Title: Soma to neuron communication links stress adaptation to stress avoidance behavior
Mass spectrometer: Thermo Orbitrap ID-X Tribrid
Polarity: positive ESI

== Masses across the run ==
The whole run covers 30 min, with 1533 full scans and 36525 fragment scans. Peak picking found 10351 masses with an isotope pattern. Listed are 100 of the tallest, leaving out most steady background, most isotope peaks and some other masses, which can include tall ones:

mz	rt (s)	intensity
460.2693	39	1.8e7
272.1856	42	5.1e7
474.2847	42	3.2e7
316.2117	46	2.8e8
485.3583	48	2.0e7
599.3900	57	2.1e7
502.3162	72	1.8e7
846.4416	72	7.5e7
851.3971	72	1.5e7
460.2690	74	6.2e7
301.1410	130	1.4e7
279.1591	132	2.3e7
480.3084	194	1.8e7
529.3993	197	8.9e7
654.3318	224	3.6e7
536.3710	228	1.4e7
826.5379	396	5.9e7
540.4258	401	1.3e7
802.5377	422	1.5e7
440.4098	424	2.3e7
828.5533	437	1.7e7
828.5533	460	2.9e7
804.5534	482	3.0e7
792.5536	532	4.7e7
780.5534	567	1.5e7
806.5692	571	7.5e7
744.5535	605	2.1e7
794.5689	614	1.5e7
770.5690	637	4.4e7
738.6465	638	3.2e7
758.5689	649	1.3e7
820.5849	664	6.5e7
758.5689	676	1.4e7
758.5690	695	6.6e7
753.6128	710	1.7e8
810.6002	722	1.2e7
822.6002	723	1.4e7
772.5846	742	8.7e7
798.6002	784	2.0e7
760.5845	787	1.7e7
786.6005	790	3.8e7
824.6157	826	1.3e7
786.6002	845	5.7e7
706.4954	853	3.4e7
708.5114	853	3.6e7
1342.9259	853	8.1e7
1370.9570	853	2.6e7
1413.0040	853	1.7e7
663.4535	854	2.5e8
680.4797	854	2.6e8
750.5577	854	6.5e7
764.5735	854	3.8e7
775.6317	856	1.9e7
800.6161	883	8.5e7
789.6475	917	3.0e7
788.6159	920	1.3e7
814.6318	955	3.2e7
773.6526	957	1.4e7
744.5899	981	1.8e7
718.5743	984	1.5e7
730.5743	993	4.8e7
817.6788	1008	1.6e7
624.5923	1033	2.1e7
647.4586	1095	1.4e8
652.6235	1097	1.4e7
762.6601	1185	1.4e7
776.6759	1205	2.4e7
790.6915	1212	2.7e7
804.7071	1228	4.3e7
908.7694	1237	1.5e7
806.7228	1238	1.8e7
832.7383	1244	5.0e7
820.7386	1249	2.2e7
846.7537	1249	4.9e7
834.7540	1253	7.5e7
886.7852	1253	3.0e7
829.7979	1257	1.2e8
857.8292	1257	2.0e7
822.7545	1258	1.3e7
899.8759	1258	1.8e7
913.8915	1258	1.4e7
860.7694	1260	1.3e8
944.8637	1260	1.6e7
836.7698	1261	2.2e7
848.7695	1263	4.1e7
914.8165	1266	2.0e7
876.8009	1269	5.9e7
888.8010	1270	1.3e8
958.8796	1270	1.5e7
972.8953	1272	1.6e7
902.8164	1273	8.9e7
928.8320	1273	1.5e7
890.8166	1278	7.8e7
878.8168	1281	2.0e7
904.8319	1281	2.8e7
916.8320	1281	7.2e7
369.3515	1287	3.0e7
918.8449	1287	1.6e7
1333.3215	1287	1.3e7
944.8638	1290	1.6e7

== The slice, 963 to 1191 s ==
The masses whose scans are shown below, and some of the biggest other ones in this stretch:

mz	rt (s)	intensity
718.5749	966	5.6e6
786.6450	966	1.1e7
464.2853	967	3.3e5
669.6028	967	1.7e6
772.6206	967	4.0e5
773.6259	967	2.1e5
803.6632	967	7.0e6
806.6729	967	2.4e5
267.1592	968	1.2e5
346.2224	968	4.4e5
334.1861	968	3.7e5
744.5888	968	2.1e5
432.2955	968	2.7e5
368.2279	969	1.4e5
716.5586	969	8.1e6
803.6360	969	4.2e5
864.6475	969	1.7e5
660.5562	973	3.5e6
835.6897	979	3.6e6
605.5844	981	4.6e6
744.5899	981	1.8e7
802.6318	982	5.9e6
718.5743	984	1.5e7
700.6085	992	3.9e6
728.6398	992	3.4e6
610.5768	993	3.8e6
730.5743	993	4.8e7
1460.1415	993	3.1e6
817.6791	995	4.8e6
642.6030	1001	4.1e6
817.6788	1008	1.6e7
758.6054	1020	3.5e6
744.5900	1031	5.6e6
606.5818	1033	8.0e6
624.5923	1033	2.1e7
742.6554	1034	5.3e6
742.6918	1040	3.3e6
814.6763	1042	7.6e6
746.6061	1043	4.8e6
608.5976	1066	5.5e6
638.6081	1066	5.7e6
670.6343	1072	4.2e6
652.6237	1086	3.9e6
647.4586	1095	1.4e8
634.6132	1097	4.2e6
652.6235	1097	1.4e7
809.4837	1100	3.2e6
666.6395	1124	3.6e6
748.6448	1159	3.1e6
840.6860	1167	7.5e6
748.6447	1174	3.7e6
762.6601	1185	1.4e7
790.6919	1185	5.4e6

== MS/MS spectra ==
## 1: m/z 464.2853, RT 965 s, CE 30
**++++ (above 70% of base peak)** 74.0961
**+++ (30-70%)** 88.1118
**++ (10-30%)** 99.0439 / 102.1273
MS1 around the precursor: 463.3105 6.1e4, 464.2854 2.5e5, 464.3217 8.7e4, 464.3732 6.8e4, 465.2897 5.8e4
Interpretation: Tentative composition C22H42NO9+. Another ion of the same compound would help confirm this. Confidence 0.81.
Peak formulas, by exact mass:
- m/z 74.0961 C4H12N+
- m/z 88.1118 C5H14N+
- m/z 99.0439 C5H7O2+
- m/z 102.1273 C6H16N+

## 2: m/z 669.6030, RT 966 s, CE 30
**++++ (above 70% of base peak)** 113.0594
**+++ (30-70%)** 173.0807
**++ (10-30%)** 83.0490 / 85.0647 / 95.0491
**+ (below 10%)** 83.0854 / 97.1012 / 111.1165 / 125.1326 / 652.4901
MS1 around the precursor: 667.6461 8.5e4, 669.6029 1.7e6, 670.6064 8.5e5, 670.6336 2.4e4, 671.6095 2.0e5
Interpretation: Ion C41H81O6+, likely [M+H]+ of C41H80O6; structure open. Confidence 0.78.
Peak formulas, by exact mass:
- m/z 83.0490 C5H7O+
- m/z 85.0647 C5H9O+
- m/z 95.0491 C6H7O+
- m/z 97.1012 C7H13+
- m/z 113.0594 C6H9O2+
- m/z 173.0807 C8H13O4+

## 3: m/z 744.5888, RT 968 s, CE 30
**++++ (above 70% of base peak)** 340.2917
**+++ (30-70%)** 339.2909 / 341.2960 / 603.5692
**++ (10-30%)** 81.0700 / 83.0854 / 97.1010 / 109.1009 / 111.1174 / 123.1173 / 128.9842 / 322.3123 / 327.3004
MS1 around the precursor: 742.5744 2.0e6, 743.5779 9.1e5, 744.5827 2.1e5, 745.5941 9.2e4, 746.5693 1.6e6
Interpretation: Tentative composition C42H83NO7P+. Confidence 0.74.
Peak formulas, by exact mass:
- m/z 81.0700 C6H9+
- m/z 83.0854 C6H11+
- m/z 97.1010 C7H13+
- m/z 109.1009 C8H13+
- m/z 111.1174 C8H15+
- m/z 123.1173 C9H15+
- m/z 339.2909 C24H37N+•
- m/z 603.5692 C40H75O3+

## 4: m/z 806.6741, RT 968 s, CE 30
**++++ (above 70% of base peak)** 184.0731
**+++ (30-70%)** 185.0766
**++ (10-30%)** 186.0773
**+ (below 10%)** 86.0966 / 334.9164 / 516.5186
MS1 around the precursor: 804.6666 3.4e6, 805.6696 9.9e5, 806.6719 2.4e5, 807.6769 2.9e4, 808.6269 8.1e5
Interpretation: Tentative composition C44H93N3O7P+. Another ion of the same compound would help confirm this. Confidence 0.77.
Peak formulas, by exact mass:
- m/z 184.0731 C5H15NO4P+

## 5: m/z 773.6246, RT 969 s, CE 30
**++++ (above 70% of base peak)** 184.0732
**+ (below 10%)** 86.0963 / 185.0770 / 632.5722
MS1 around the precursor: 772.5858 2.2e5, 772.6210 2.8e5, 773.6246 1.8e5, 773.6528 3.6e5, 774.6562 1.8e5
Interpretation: Lipid PC O-36:2 (C44H86NO7P, [M+H]+); chains and positions are not fixed. The selected precursor is its M+1 isotope peak. Confidence 0.92. The spectrum may be mixed.

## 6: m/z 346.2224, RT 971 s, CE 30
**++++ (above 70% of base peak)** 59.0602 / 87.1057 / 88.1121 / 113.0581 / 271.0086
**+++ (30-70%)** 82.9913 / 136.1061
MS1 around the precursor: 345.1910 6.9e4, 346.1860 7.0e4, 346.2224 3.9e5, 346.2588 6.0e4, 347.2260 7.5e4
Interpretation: Tentative composition C17H32NO6+. A better scan would help confirm this. Some main peaks are unassigned, so the spectrum may be mixed.

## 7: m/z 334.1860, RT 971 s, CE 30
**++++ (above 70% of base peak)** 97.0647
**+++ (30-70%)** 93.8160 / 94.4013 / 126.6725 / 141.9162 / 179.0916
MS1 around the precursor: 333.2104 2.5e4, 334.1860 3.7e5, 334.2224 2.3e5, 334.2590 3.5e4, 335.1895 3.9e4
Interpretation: Ion formula C15H28NO7+; adduct and structure open. A better scan would help confirm this. Some main peaks are unassigned, so the spectrum may be mixed.

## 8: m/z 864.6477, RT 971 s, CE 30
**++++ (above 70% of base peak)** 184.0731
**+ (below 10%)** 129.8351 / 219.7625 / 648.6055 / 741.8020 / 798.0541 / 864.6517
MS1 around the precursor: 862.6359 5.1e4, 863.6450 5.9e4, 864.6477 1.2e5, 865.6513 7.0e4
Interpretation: [M+H]+ of PC 42:5, C50H90NO8P (rule-based lipid annotation).
Peak formulas, by exact mass:
- m/z 184.0731 C5H15NO4P+
- m/z 864.6517 C50H91NO8P+ (precursor)

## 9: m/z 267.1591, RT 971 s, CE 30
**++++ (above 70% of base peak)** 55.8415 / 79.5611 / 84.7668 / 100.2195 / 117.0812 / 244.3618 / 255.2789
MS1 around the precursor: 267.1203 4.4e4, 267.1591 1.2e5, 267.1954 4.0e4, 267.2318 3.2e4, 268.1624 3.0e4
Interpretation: Ion formula C15H23O4+; adduct and structure open. A better scan would help confirm this. Some main peaks are unassigned, so the spectrum may be mixed.

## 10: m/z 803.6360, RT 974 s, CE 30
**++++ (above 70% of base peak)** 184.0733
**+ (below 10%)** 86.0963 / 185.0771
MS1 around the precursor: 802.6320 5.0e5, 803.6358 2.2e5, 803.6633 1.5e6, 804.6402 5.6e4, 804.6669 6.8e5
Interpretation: Probably PC 37:1, C45H88NO8P, as [M+H]+. The selected precursor is its M+1 isotope peak. Confidence 0.78. The spectrum may be mixed.

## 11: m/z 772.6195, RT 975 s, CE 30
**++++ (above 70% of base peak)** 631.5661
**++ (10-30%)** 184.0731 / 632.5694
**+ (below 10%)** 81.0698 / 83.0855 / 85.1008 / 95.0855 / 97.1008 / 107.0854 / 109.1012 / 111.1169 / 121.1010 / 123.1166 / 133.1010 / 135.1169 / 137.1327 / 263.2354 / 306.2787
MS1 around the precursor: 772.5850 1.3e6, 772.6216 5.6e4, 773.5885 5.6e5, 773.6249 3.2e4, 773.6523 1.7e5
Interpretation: Probably PC O-36:2, C44H86NO7P, as [M+H]+. A better scan would help confirm this. Confidence 0.77. The spectrum may be mixed.
Peak formulas, by exact mass:
- m/z 81.0698 C6H9+
- m/z 95.0855 C7H11+
- m/z 109.1012 C8H13+
- m/z 123.1166 C9H15+
- m/z 184.0731 C5H15NO4P+
- m/z 631.5661 C41H75O4+

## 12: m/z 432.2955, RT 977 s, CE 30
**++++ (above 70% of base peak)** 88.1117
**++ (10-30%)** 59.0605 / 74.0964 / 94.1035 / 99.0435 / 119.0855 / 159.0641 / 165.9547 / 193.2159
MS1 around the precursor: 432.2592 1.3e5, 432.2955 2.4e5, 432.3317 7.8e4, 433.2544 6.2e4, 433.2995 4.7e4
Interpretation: Tentative composition C22H42NO7+. A better scan would help confirm this. Confidence 0.83. The spectrum may be mixed.
Peak formulas, by exact mass:
- m/z 74.0964 C4H12N+
- m/z 88.1117 C5H14N+
- m/z 99.0435 C5H7O2+
- m/z 119.0855 C9H11+
- m/z 159.0641 C7H11O4+

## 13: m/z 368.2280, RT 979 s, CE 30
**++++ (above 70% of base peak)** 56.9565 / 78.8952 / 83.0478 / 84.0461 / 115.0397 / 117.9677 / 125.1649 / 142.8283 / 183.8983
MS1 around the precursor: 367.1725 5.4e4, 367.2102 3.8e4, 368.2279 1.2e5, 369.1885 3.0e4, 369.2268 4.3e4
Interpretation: Tentative composition C16H34NO8+. Another ion of the same compound would help confirm this. Some main peaks are unassigned, so the spectrum may be mixed.

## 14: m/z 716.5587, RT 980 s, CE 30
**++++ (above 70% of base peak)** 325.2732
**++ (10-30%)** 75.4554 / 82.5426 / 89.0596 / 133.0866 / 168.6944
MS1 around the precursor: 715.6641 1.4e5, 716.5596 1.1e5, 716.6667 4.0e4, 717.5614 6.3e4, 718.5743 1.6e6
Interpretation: Ion formula C40H79NO7P+; adduct and structure open. Confidence 0.94.
Peak formulas, by exact mass:
- m/z 325.2732 C20H37O3+

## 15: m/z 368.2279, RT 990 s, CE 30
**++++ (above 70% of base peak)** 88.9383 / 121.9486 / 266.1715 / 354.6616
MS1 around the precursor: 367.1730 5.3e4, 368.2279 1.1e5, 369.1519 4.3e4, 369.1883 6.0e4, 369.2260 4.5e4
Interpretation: Tentative composition C16H34NO8+. Another ion of the same compound would help confirm this. Some main peaks are unassigned, so the spectrum may be mixed.

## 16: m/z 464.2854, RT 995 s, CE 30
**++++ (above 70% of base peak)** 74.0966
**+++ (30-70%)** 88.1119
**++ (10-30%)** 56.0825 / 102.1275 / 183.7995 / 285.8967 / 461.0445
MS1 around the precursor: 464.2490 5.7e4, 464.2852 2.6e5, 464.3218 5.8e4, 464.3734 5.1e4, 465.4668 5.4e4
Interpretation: Tentative composition C22H42NO9+. Another ion of the same compound would help confirm this. Confidence 0.72.
Peak formulas, by exact mass:
- m/z 74.0966 C4H12N+
- m/z 88.1119 C5H14N+
- m/z 102.1275 C6H16N+

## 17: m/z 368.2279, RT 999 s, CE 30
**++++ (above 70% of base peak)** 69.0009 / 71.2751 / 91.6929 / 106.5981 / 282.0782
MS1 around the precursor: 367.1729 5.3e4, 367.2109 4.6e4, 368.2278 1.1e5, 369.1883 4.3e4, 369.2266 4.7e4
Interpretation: Tentative composition C16H34NO8+. Another ion of the same compound would help confirm this. Some main peaks are unassigned, so the spectrum may be mixed.

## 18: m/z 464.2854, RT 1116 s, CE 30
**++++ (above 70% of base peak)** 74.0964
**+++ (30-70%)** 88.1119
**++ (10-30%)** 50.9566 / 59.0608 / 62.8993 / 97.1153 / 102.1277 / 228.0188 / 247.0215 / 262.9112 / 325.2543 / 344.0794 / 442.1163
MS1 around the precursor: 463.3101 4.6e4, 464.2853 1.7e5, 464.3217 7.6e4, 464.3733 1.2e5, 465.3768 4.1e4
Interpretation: Tentative composition C22H42NO9+. Another ion of the same compound would help confirm this. Confidence 0.75. The spectrum may be mixed.
Peak formulas, by exact mass:
- m/z 74.0964 C4H12N+
- m/z 88.1119 C5H14N+
- m/z 102.1277 C6H16N+

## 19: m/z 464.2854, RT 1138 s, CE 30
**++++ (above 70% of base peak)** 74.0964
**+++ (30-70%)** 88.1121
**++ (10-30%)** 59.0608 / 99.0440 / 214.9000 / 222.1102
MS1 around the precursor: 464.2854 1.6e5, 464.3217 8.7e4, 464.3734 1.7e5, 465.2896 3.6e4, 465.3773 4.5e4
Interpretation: Ion formula C22H42NO9+; adduct and structure open. Another ion of the same compound would help confirm this. Confidence 0.90.
Peak formulas, by exact mass:
- m/z 74.0964 C4H12N+
- m/z 88.1121 C5H14N+
- m/z 99.0440 C5H7O2+

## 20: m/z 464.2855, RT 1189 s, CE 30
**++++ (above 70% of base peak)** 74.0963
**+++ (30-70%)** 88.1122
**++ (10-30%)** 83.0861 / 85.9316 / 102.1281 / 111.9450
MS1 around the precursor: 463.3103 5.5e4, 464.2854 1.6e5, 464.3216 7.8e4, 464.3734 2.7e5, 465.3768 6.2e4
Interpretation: Candidate ion formulas, none certain: C22H42NO9+ 0.59. If C22H42NO9+: peaks explained: 102.1281 C6H16N+, 88.1122 C5H14N+, 83.0861 C6H11+, 74.0963 C4H12N+. The spectrum may be mixed.

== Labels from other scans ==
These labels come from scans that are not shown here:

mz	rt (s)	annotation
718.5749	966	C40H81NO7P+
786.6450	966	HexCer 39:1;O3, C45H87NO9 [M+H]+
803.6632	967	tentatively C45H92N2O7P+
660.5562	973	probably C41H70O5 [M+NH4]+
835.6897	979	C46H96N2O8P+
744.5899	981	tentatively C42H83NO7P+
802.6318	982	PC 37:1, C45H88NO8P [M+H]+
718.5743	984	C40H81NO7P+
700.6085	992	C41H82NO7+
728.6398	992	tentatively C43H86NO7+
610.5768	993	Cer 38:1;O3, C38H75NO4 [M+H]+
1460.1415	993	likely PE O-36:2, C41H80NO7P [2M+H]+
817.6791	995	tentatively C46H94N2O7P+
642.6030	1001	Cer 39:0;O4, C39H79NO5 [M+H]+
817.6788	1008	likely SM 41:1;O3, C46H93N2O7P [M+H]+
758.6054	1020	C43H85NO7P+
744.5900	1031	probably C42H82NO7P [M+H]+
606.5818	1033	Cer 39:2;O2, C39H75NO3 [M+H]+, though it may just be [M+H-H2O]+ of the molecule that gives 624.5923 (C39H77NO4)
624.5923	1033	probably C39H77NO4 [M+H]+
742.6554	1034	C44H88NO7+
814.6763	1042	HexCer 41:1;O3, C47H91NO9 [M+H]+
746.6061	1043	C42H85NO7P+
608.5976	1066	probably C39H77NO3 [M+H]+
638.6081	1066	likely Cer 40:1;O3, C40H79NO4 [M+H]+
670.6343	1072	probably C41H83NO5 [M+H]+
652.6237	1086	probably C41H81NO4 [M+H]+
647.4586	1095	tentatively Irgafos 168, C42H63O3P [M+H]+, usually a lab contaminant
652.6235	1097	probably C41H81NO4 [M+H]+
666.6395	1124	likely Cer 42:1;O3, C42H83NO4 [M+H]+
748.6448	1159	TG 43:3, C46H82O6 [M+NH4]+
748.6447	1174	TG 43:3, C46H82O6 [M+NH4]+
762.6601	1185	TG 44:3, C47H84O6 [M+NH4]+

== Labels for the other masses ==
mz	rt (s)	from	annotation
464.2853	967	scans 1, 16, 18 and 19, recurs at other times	tentatively C22H42NO9+ (perhaps background, or a peak's tail)
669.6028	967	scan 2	probably C41H80O6 [M+H]+
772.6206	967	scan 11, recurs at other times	likely PC O-36:2, C44H86NO7P [M+H]+ (the spectrum may be mixed) (perhaps background, or a peak's tail)
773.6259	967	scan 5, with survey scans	probably an isotope peak of 772.6206
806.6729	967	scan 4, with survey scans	probably an isotope peak of 803.6632, and not the ion that its scan alone suggests
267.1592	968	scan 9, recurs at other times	probably C15H23O4+ (the spectrum may be mixed) (perhaps background, or a peak's tail)
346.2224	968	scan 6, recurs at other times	tentatively C17H32NO6+ (the spectrum may be mixed) (perhaps background, or a peak's tail)
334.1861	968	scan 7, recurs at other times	probably C15H28NO7+ (the spectrum may be mixed) (perhaps background, or a peak's tail)
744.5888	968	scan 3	tentatively C42H83NO7P+
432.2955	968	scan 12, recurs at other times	tentatively C22H42NO7+ (the spectrum may be mixed) (perhaps background, or a peak's tail)
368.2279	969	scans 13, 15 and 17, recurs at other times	tentatively C16H34NO8+ (the spectrum may be mixed) (perhaps background, or a peak's tail)
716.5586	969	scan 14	C40H79NO7P+
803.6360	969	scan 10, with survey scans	probably an isotope peak of 802.6318
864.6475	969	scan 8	PC 42:5, C50H90NO8P [M+H]+
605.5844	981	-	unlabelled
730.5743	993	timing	probably [M+H]+ of the molecule that gives 1460.1415 (likely PE O-36:2)
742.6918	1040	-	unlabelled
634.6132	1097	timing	probably [M+H-H2O]+ of the molecule that gives 652.6235 (C41H81NO4)
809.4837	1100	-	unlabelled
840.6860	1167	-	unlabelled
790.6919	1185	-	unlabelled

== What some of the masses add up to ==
- At 993 s, 2 masses probably come from one molecule, likely PE O-36:2 (C41H80NO7P): 1460.1415 [2M+H]+ and 730.5743 [M+H]+.
- At 1097 s, 2 masses probably come from one molecule, C41H81NO4: 652.6235 [M+H]+ and 634.6132 [M+H-H2O]+.